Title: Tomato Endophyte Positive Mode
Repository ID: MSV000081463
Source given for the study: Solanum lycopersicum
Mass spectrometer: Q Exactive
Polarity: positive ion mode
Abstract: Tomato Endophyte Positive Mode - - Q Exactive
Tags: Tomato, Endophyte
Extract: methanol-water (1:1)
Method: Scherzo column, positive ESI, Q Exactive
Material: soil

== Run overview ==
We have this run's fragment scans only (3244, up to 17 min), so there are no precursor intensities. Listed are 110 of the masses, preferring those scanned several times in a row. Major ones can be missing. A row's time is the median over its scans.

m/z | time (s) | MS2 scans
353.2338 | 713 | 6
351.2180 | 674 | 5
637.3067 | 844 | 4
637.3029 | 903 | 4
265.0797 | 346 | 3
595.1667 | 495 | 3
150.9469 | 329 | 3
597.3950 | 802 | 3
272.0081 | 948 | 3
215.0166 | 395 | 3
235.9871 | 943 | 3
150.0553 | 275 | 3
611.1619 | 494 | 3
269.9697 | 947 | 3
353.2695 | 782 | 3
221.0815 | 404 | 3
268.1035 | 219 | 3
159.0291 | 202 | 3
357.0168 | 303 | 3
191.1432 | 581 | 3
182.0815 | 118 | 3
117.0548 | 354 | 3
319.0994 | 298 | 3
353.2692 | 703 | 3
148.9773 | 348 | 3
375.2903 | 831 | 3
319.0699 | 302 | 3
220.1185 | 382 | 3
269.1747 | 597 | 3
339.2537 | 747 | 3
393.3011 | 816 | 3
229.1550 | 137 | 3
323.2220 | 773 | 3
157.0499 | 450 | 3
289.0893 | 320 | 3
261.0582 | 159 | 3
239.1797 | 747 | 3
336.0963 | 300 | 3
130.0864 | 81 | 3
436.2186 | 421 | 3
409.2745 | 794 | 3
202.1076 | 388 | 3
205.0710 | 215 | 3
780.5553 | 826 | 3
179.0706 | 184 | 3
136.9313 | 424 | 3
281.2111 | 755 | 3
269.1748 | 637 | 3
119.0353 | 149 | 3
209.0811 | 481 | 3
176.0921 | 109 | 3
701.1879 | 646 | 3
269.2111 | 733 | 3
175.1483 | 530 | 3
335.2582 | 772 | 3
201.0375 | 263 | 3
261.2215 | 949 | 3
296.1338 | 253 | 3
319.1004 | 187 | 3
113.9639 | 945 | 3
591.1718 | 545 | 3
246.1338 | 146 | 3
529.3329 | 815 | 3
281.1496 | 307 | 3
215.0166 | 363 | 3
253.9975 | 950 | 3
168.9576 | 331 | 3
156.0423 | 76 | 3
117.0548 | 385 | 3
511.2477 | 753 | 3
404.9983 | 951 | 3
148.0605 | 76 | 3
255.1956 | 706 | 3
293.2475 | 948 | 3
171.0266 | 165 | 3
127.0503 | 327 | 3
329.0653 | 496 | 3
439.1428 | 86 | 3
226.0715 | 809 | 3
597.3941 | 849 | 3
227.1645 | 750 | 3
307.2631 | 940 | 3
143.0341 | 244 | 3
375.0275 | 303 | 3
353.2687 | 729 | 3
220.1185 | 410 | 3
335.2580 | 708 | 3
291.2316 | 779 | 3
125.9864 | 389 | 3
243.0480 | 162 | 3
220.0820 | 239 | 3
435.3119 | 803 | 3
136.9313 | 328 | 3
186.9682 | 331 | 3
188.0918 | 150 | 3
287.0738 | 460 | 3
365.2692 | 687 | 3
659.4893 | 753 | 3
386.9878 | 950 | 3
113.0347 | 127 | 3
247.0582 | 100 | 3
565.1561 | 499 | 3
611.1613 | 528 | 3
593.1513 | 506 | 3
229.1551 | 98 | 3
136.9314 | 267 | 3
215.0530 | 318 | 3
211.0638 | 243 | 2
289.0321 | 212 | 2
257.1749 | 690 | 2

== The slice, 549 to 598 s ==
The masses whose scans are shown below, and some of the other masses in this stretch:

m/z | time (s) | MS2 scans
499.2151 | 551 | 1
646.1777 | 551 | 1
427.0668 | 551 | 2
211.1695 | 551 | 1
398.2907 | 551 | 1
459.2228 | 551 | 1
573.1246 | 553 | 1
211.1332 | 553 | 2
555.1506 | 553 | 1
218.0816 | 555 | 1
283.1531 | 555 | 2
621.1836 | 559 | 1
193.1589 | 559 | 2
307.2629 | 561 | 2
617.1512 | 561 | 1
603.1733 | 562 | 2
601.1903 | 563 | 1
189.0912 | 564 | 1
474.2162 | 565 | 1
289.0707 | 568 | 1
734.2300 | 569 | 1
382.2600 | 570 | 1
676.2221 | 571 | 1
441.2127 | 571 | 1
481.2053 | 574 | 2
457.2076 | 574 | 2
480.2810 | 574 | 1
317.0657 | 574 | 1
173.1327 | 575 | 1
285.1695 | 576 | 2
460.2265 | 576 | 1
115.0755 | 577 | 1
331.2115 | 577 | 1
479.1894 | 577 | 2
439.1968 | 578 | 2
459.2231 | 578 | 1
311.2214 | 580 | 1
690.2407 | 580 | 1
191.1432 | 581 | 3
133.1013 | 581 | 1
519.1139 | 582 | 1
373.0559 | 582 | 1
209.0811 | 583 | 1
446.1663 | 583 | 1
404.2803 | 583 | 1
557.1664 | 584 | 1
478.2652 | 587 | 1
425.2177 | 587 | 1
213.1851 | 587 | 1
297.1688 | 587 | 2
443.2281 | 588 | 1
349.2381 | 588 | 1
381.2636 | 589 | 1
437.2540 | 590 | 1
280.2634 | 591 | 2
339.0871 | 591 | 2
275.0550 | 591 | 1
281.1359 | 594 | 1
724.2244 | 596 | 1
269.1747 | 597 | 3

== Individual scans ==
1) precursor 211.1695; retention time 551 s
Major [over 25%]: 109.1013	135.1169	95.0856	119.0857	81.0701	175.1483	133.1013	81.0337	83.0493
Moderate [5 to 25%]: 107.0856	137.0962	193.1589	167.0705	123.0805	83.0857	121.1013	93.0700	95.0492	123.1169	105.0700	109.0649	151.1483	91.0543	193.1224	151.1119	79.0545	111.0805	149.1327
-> Ion formula C13H23O2+; adduct and structure open.
Peak formulas, by exact mass: 79.0545 C6H7+; 81.0337 C5H5O+; 81.0701 C6H9+; 83.0493 C5H7O+; 83.0857 C6H11+; 91.0543 C7H7+; 93.0700 C7H9+; 95.0492 C6H7O+; 95.0856 C7H11+; 105.0700 C8H9+; 107.0856 C8H11+; 109.0649 C7H9O+; 109.1013 C8H13+; 111.0805 C7H11O+; 121.1013 C9H13+ (C4H10O2 lost); 123.0805 C8H11O+ (C5H12O lost); 123.1169 C9H15+ (C4H8O2 lost); 133.1013 C10H13+; 135.1169 C10H15+ (C3H8O2 lost); 137.0962 C9H13O+ (C4H10O lost); 149.1327 C11H17+ (C2H6O2 lost); 151.1119 C10H15O+ (C3H8O lost); 151.1483 C11H19+ (C2H4O2 lost); 175.1483 C13H19+ (2 H2O lost); 193.1589 C13H21O+ (H2O lost)

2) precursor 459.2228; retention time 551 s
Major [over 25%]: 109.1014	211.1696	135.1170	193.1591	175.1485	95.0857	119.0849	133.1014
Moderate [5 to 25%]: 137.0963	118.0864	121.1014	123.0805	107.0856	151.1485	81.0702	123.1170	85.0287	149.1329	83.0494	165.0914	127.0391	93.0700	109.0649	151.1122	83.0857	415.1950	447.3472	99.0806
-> Likely formula C22H34O10 ([M+H]+, ion C22H35O10+). Likely class: Fatty Acyls.
Peak formulas, by exact mass: 81.0702 C6H9+; 83.0494 C5H7O+; 83.0857 C6H11+; 85.0287 C4H5O2+; 93.0700 C7H9+; 95.0857 C7H11+; 99.0806 C6H11O+; 107.0856 C8H11+; 109.0649 C7H9O+; 109.1014 C8H13+; 119.0849 C9H11+; 121.1014 C9H13+; 123.0805 C8H11O+; 123.1170 C9H15+; 127.0391 C6H7O3+; 133.1014 C10H13+; 135.1170 C10H15+; 137.0963 C9H13O+; 149.1329 C11H17+; 151.1122 C10H15O+; 151.1485 C11H19+; 165.0914 C10H13O2+; 175.1485 C13H19+; 193.1591 C13H21O+; 211.1696 C13H23O2+
Ranked candidates for C22H34O10 [M+H]+: CC1=CC(=O)CC(C)(C)C1CCC(C)OC1OC(COC(=O)CC(=O)O)C(O)C(O)C1O, p=0.51; other, p=0.49

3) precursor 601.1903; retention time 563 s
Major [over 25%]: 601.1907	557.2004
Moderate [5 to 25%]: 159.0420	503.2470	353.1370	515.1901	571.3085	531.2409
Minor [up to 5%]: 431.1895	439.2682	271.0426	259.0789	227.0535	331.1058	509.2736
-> Likely formula C28H34O13 ([M+Na]+, ion C28H34NaO13+).
Peak formulas, by exact mass: 159.0420 C8H8NaO2+; 227.0535 C8H12NaO6+; 259.0789 C9H16NaO7+; 271.0426 C9H12NaO8+; 353.1370 C19H22NaO5+; 515.1901 C25H32NaO10+ (C3H2O3 lost); 557.2004 C27H34NaO11+ (CO2 lost); 601.1907 C28H34NaO13+ (precursor)

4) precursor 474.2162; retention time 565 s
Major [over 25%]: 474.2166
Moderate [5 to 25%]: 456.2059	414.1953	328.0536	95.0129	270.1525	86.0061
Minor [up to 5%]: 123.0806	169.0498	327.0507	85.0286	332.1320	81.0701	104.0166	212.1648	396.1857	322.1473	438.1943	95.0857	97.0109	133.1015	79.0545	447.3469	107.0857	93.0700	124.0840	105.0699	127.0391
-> Precursor loses H2O to 456.2059, C2H4O2 to 414.1953. Low-mass fragments fit 133.1015 C10H13+, 127.0391 C6H7O3+, 123.0806 C8H11O+, 107.0857 C8H11+, 105.0699 C8H9+, 95.0857 C7H11+, 95.0129 C5H3O2+, 93.0700 C7H9+, 85.0286 C4H5O2+, 81.0701 C6H9+, 79.0545 C6H7+.

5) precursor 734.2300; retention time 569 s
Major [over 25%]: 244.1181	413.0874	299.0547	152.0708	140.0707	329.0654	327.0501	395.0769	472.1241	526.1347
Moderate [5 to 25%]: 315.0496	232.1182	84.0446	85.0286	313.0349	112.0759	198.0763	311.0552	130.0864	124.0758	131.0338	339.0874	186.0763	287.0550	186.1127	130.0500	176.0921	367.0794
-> Likely formula C34H39NO17 ([M+H]+, ion C34H40NO17+).
Peak formulas, by exact mass: 84.0446 C4H6NO+; 85.0286 C4H5O2+; 112.0759 C6H10NO+; 124.0758 C7H10NO+; 130.0500 C5H8NO3+; 130.0864 C6H12NO2+; 131.0338 C5H7O4+; 140.0707 C7H10NO2+; 152.0708 C8H10NO2+; 176.0921 C7H14NO4+; 186.0763 C8H12NO4+; 186.1127 C9H16NO3+; 198.0763 C9H12NO4+; 232.1182 C10H18NO5+; 244.1181 C11H18NO5+; 287.0550 C15H11O6+; 299.0547 C16H11O6+; 311.0552 C17H11O6+; 313.0349 C16H9O7+; 315.0496 C16H11O7+; 327.0501 C17H11O7+; 329.0654 C17H13O7+; 339.0874 C19H15O6+; 395.0769 C21H15O8+; 413.0874 C21H17O9+; 472.1241 C23H22NO10+; 526.1347 C26H24NO11+

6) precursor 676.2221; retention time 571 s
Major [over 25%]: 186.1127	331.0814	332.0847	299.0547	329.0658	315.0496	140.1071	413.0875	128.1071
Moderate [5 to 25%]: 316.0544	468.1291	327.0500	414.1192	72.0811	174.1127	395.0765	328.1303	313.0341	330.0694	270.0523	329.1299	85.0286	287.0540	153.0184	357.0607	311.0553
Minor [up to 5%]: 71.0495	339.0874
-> Ion formula probably C32H38NO15+.
Peak formulas, by exact mass: 71.0495 C4H7O+; 72.0811 C4H10N+; 85.0286 C4H5O2+; 128.1071 C7H14NO+; 140.1071 C8H14NO+; 153.0184 C7H5O4+; 174.1127 C8H16NO3+; 186.1127 C9H16NO3+; 299.0547 C16H11O6+; 311.0553 C17H11O6+; 313.0341 C16H9O7+; 315.0496 C16H11O7+; 327.0500 C17H11O7+; 328.1303 C19H20O5+•; 329.0658 C17H13O7+; 331.0814 C17H15O7+; 339.0874 C19H15O6+; 357.0607 C18H13O8+; 395.0765 C21H15O8+; 413.0875 C21H17O9+; 414.1192 C21H20NO8+; 468.1291 C24H22NO9+

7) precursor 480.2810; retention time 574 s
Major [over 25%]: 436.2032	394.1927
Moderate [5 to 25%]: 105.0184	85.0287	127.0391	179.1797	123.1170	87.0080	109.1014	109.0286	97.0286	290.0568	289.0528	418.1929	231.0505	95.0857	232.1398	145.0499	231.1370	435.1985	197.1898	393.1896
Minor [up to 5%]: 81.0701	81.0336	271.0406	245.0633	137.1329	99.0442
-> Ion formula probably C22H42NO10+.

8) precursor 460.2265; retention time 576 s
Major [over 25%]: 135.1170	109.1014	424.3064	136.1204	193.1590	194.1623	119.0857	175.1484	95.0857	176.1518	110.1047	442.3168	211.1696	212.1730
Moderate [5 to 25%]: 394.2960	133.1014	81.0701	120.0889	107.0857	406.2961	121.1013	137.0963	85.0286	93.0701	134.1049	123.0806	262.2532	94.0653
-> Tentatively CC1=CC(=O)CC(C)(C)C1CCC(C)OC1OC(COC(=O)CC(=O)O)C(O)C(O)C1O or a related isomer (C22H34O10, [M+H]+). The selected precursor is its M+1 isotope peak.

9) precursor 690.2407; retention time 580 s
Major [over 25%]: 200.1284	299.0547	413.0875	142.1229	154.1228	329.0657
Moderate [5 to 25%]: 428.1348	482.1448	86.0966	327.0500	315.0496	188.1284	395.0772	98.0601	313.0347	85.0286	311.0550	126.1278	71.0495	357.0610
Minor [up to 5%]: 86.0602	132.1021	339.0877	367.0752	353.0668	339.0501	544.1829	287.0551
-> Tentative formulas, best first: C33H40NO15+ 0.68. If C33H40NO15+: assigned product ions: 482.1448 C25H24NO9+, 428.1348 C22H22NO8+, 413.0875 C21H17O9+, 395.0772 C21H15O8+, 357.0610 C18H13O8+, 339.0877 C19H15O6+, 329.0657 C17H13O7+, 327.0500 C17H11O7+, 315.0496 C16H11O7+, 313.0347 C16H9O7+, 311.0550 C17H11O6+, 299.0547 C16H11O6+, 200.1284 C10H18NO3+, 188.1284 C9H18NO3+, 154.1228 C9H16NO+, 85.0286 C4H5O2+, 71.0495 C4H7O+.

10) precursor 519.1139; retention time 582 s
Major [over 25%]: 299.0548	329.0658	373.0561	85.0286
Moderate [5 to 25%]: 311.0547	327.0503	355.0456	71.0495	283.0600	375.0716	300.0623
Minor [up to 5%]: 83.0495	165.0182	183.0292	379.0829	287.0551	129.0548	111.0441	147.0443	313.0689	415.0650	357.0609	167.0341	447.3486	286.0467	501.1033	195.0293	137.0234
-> Likely formula C24H22O13 ([M+H]+, ion C24H23O13+). Likely class: Flavonoids.
Peak formulas, by exact mass: 71.0495 C4H7O+; 83.0495 C5H7O+; 85.0286 C4H5O2+; 283.0600 C16H11O5+; 299.0548 C16H11O6+; 311.0547 C17H11O6+; 327.0503 C17H11O7+; 329.0658 C17H13O7+; 355.0456 C18H11O8+; 373.0561 C18H13O9+; 375.0716 C18H15O9+

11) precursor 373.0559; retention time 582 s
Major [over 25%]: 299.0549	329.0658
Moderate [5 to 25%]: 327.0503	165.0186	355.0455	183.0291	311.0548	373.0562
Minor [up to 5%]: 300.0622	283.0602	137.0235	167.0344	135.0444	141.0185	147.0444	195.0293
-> Ion formula C18H13O9+; adduct and structure open.
Peak formulas, by exact mass: 165.0186 C8H5O4+; 183.0291 C8H7O5+; 299.0549 C16H11O6+ (C2H2O3 lost); 311.0548 C17H11O6+ (CH2O3 lost); 327.0503 C17H11O7+ (CH2O2 lost); 329.0658 C17H13O7+ (CO2 lost); 355.0455 C18H11O8+ (H2O lost); 373.0562 C18H13O9+ (precursor)

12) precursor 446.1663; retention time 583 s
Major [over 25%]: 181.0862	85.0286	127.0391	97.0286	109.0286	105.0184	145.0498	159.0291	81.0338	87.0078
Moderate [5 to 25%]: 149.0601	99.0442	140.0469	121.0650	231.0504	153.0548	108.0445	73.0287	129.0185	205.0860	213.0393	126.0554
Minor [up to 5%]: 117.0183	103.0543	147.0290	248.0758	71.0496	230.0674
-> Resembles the [M+NH4]+ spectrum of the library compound (Cc1cc(OC2OC(COC(=O)CC(=O)O)C(O)C(O)C2O)c(C(C)C)cc1O, m/z 432.1864); the precursor differs by +O -H2. So [M+NH4]+ of C19H24O11. The link is tentative.
Peak formulas, by exact mass: 71.0496 C4H7O+; 73.0287 C3H5O2+; 81.0338 C5H5O+; 85.0286 C4H5O2+; 87.0078 C3H3O3+; 97.0286 C5H5O2+; 99.0442 C5H7O2+; 105.0184 C3H5O4+; 108.0445 C6H6NO+; 109.0286 C6H5O2+; 117.0183 C4H5O4+; 126.0554 C6H8NO2+; 127.0391 C6H7O3+; 129.0185 C5H5O4+; 145.0498 C6H9O4+; 147.0290 C5H7O5+; 149.0601 C9H9O2+; 159.0291 C6H7O5+; 205.0860 C12H13O3+; 213.0393 C9H9O6+; 231.0504 C9H11O7+

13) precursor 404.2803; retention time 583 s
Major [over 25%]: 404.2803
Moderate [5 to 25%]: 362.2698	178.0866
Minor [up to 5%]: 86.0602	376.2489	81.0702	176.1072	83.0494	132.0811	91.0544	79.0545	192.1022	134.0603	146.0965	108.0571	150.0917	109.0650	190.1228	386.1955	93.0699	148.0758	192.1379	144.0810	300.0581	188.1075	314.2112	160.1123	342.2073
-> Likely formula C24H37NO4 ([M+H]+, ion C24H38NO4+).
Peak formulas, by exact mass: 79.0545 C6H7+; 81.0702 C6H9+; 83.0494 C5H7O+; 86.0602 C4H8NO+; 91.0544 C7H7+; 93.0699 C7H9+; 108.0571 C7H8O+•; 109.0650 C7H9O+; 132.0811 C9H10N+; 134.0603 C8H8NO+; 144.0810 C10H10N+; 146.0965 C10H12N+; 148.0758 C9H10NO+; 150.0917 C9H12NO+; 160.1123 C11H14N+; 176.1072 C11H14NO+; 178.0866 C10H12NO2+; 188.1075 C12H14NO+; 190.1228 C12H16NO+; 192.1022 C11H14NO2+; 192.1379 C12H18NO+; 314.2112 C20H28NO2+ (C4H10O2 lost); 342.2073 C21H28NO3+; 362.2698 C22H36NO3+ (C2H2O lost); 376.2489 C22H34NO4+ (C2H4 lost); 404.2803 C24H38NO4+ (precursor)

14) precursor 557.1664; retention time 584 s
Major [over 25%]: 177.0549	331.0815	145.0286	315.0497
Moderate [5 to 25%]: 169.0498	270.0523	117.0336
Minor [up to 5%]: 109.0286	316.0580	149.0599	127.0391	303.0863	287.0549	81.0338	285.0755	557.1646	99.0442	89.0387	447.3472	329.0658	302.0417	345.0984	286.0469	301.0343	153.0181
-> Level 4: C28H28O12 | [M+H]+.
Peak formulas, by exact mass: 109.0286 C6H5O2+; 117.0336 C8H5O+; 145.0286 C9H5O2+; 169.0498 C8H9O4+; 177.0549 C10H9O3+; 315.0497 C16H11O7+; 331.0815 C17H15O7+; 557.1646 C28H29O12+ (precursor)

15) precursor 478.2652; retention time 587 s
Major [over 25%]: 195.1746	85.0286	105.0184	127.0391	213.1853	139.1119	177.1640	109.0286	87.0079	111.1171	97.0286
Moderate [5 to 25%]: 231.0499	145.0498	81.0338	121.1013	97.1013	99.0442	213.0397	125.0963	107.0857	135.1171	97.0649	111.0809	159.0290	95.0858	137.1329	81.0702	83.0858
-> Likely formula C22H36O10 ([M+NH4]+, ion C22H40NO10+).
Peak formulas, by exact mass: 81.0338 C5H5O+; 81.0702 C6H9+; 83.0858 C6H11+; 85.0286 C4H5O2+; 87.0079 C3H3O3+; 95.0858 C7H11+; 97.0286 C5H5O2+; 97.0649 C6H9O+; 97.1013 C7H13+; 99.0442 C5H7O2+; 105.0184 C3H5O4+; 107.0857 C8H11+; 109.0286 C6H5O2+; 111.0809 C7H11O+; 111.1171 C8H15+; 121.1013 C9H13+; 125.0963 C8H13O+; 127.0391 C6H7O3+; 135.1171 C10H15+; 137.1329 C10H17+; 139.1119 C9H15O+; 145.0498 C6H9O4+; 159.0290 C6H7O5+; 177.1640 C13H21+; 195.1746 C13H23O+; 213.0397 C9H9O6+; 213.1853 C13H25O2+; 231.0499 C9H11O7+

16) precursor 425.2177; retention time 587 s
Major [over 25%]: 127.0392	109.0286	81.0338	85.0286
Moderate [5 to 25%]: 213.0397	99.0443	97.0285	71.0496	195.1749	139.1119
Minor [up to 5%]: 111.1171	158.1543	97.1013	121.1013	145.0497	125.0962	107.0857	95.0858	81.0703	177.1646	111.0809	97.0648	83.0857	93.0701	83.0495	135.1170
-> Comes out with scan 15, and the two masses fit one molecule, C22H36O10, as [M+NH4]+ there and [M+H-2H2O]+ here. So this ion is probably C22H33O8+.
Peak formulas, by exact mass: 71.0496 C4H7O+; 81.0338 C5H5O+; 85.0286 C4H5O2+; 97.0285 C5H5O2+; 99.0443 C5H7O2+; 109.0286 C6H5O2+; 127.0392 C6H7O3+; 139.1119 C9H15O+; 195.1749 C13H23O+; 213.0397 C9H9O6+

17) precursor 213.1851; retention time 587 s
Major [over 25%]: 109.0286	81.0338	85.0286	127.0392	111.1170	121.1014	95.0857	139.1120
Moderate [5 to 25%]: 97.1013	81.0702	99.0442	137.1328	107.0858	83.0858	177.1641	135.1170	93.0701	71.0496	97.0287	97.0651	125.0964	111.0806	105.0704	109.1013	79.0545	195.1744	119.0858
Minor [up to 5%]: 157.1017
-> Ion formula C13H25O2+; adduct and structure open.
Peak formulas, by exact mass: 71.0496 C4H7O+; 79.0545 C6H7+; 81.0338 C5H5O+; 81.0702 C6H9+; 83.0858 C6H11+; 85.0286 C4H5O2+; 93.0701 C7H9+; 95.0857 C7H11+; 97.0651 C6H9O+; 97.1013 C7H13+; 99.0442 C5H7O2+; 105.0704 C8H9+; 107.0858 C8H11+; 109.1013 C8H13+; 111.0806 C7H11O+; 111.1170 C8H15+; 125.0964 C8H13O+ (C5H12O lost); 135.1170 C10H15+; 137.1328 C10H17+ (C3H8O2 lost); 139.1120 C9H15O+ (C4H10O lost); 177.1641 C13H21+ (2 H2O lost); 195.1744 C13H23O+ (H2O lost)

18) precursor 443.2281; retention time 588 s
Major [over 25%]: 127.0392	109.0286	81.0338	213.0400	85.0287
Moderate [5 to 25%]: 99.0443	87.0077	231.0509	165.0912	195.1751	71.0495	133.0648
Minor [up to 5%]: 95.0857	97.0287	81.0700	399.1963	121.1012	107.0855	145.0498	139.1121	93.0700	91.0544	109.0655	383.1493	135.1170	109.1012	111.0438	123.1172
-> Elutes with scan 15, and together they fit one molecule, C22H36O10, as [M+NH4]+ there and [M+H-H2O]+ here. The ion is then C22H35O9+.
Peak formulas, by exact mass: 71.0495 C4H7O+; 81.0338 C5H5O+; 85.0287 C4H5O2+; 87.0077 C3H3O3+; 99.0443 C5H7O2+; 109.0286 C6H5O2+; 127.0392 C6H7O3+; 133.0648 C9H9O+; 165.0912 C10H13O2+; 195.1751 C13H23O+; 213.0400 C9H9O6+; 231.0509 C9H11O7+

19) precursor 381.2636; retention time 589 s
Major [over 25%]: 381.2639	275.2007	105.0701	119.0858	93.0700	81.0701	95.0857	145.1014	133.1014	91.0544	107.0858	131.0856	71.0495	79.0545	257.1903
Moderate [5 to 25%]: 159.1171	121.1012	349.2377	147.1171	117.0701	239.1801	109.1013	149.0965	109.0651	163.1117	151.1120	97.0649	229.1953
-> Ion formula C22H37O5+; adduct and structure open.
Peak formulas, by exact mass: 71.0495 C4H7O+; 79.0545 C6H7+; 81.0701 C6H9+; 91.0544 C7H7+; 93.0700 C7H9+; 95.0857 C7H11+; 97.0649 C6H9O+; 105.0701 C8H9+; 107.0858 C8H11+; 109.0651 C7H9O+; 109.1013 C8H13+; 117.0701 C9H9+; 119.0858 C9H11+; 121.1012 C9H13+; 131.0856 C10H11+; 133.1014 C10H13+; 145.1014 C11H13+; 147.1171 C11H15+; 149.0965 C10H13O+; 151.1120 C10H15O+; 159.1171 C12H15+; 163.1117 C11H15O+; 229.1953 C17H25+; 275.2007 C18H27O2+; 349.2377 C21H33O4+ (CH4O lost); 381.2639 C22H37O5+ (precursor)

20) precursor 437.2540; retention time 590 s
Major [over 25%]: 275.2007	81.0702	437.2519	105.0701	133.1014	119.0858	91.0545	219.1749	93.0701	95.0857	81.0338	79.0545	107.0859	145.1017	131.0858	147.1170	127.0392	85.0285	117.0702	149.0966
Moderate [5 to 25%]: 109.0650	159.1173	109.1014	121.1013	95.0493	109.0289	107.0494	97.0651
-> Ion formula C24H37O7+; adduct and structure open.
Peak formulas, by exact mass: 79.0545 C6H7+; 81.0338 C5H5O+; 81.0702 C6H9+; 85.0285 C4H5O2+; 91.0545 C7H7+; 93.0701 C7H9+; 95.0493 C6H7O+; 95.0857 C7H11+; 97.0651 C6H9O+; 105.0701 C8H9+; 107.0494 C7H7O+; 107.0859 C8H11+; 109.0289 C6H5O2+; 109.0650 C7H9O+; 109.1014 C8H13+; 117.0702 C9H9+; 119.0858 C9H11+; 121.1013 C9H13+; 127.0392 C6H7O3+; 131.0858 C10H11+; 133.1014 C10H13+; 145.1017 C11H13+; 147.1170 C11H15+; 149.0966 C10H13O+; 159.1173 C12H15+; 219.1749 C15H23O+; 275.2007 C18H27O2+; 437.2519 C24H37O7+ (precursor)

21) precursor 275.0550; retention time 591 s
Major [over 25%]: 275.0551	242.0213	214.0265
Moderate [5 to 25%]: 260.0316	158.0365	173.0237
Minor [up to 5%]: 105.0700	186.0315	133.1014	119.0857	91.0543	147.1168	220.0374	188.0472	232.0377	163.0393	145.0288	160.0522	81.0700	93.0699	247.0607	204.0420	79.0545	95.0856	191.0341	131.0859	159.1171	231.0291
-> Likely formula C14H10O6 ([M+H]+, ion C14H11O6+).
Peak formulas, by exact mass: 91.0543 C7H7+; 158.0365 C10H6O2+•; 260.0316 C13H8O6+•; 275.0551 C14H11O6+ (precursor)

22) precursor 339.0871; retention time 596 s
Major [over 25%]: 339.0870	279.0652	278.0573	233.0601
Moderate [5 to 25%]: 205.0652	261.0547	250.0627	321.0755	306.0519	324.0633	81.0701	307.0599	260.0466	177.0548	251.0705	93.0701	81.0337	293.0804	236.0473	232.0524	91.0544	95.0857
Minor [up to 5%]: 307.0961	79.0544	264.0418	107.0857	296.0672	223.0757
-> Ion formula C19H15O6+; adduct and structure open.
Peak formulas, by exact mass: 79.0544 C6H7+; 81.0337 C5H5O+; 91.0544 C7H7+; 93.0701 C7H9+; 177.0548 C10H9O3+; 205.0652 C15H9O+; 223.0757 C15H11O2+; 233.0601 C16H9O2+; 236.0473 C15H8O3+•; 250.0627 C16H10O3+•; 251.0705 C16H11O3+ (C3H4O3 lost); 261.0547 C17H9O3+ (C2H6O3 lost); 278.0573 C17H10O4+•; 279.0652 C17H11O4+ (C2H4O2 lost); 293.0804 C18H13O4+ (CH2O2 lost); 306.0519 C18H10O5+•; 307.0599 C18H11O5+ (CH4O lost); 321.0755 C19H13O5+ (H2O lost); 324.0633 C18H12O6+•; 339.0870 C19H15O6+ (precursor)

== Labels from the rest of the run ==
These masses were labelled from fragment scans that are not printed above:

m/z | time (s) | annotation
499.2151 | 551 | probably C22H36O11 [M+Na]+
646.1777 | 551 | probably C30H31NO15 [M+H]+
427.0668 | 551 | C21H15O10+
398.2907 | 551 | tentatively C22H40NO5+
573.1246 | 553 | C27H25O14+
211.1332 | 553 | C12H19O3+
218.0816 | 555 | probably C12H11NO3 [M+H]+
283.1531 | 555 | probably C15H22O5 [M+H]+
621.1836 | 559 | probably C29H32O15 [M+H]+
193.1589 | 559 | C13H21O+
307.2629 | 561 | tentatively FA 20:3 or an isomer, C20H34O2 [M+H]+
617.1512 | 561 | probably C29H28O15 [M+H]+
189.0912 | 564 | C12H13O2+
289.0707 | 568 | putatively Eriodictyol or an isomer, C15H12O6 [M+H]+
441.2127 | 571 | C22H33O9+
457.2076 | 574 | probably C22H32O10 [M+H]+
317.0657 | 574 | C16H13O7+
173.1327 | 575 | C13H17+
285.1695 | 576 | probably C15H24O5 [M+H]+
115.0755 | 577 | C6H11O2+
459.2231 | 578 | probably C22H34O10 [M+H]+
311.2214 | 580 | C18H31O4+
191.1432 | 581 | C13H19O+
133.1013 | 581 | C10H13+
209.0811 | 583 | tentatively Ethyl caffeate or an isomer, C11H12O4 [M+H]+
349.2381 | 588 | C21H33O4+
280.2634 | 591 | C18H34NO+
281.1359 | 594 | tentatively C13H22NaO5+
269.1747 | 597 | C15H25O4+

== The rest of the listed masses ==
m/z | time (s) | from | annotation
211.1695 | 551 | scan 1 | C13H23O2+
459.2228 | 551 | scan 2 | probably C22H34O10 [M+H]+
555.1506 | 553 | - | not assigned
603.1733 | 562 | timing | probably [M+H-H2O]+ of the molecule that gives 621.1836 (C29H32O15)
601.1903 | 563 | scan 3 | probably C28H34O13 [M+Na]+
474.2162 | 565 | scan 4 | not assigned
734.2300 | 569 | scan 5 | probably C34H39NO17 [M+H]+
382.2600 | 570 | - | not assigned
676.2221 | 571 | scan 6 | tentatively C32H38NO15+
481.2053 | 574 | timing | probably [M+Na]+ of the molecule that gives 459.2231 (C22H34O10)
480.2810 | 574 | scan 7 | tentatively C22H42NO10+
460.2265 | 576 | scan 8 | perhaps an isotope peak of C22H35O10+
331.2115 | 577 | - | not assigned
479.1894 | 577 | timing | probably [M+Na]+ of the molecule that gives 457.2076 (C22H32O10)
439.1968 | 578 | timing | probably [M+H-H2O]+ of the molecule that gives 457.2076 (C22H32O10)
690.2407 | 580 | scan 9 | not assigned
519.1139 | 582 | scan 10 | probably C24H22O13 [M+H]+
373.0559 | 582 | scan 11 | C18H13O9+
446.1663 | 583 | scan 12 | probably C19H24O11 [M+NH4]+
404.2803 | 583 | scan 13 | probably C24H37NO4 [M+H]+
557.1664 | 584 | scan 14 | probably C28H28O12 [M+H]+
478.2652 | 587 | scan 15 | probably C22H36O10 [M+NH4]+
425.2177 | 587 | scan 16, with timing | probably [M+H-2H2O]+ of the molecule that gives 478.2652 (C22H36O10)
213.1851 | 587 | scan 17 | C13H25O2+
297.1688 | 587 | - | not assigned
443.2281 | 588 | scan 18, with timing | probably [M+H-H2O]+ of the molecule that gives 478.2652 (C22H36O10)
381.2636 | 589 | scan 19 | C22H37O5+
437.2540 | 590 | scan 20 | C24H37O7+
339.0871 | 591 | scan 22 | C19H15O6+
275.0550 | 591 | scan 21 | probably C14H10O6 [M+H]+
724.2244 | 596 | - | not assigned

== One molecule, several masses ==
- At 559 s, 2 masses probably come from one molecule, C29H32O15: 621.1836 [M+H]+ and 603.1733 [M+H-H2O]+.
- At 574 s, 3 masses probably come from one molecule, C22H32O10: 457.2076 [M+H]+, 479.1894 [M+Na]+ and 439.1968 [M+H-H2O]+.
- At 578 s, 2 masses probably come from one molecule, C22H34O10: 459.2231 [M+H]+ and 481.2053 [M+Na]+.
- At 587 s, 3 masses probably come from one molecule, C22H36O10: 478.2652 [M+NH4]+, 443.2281 [M+H-H2O]+ and 425.2177 [M+H-2H2O]+.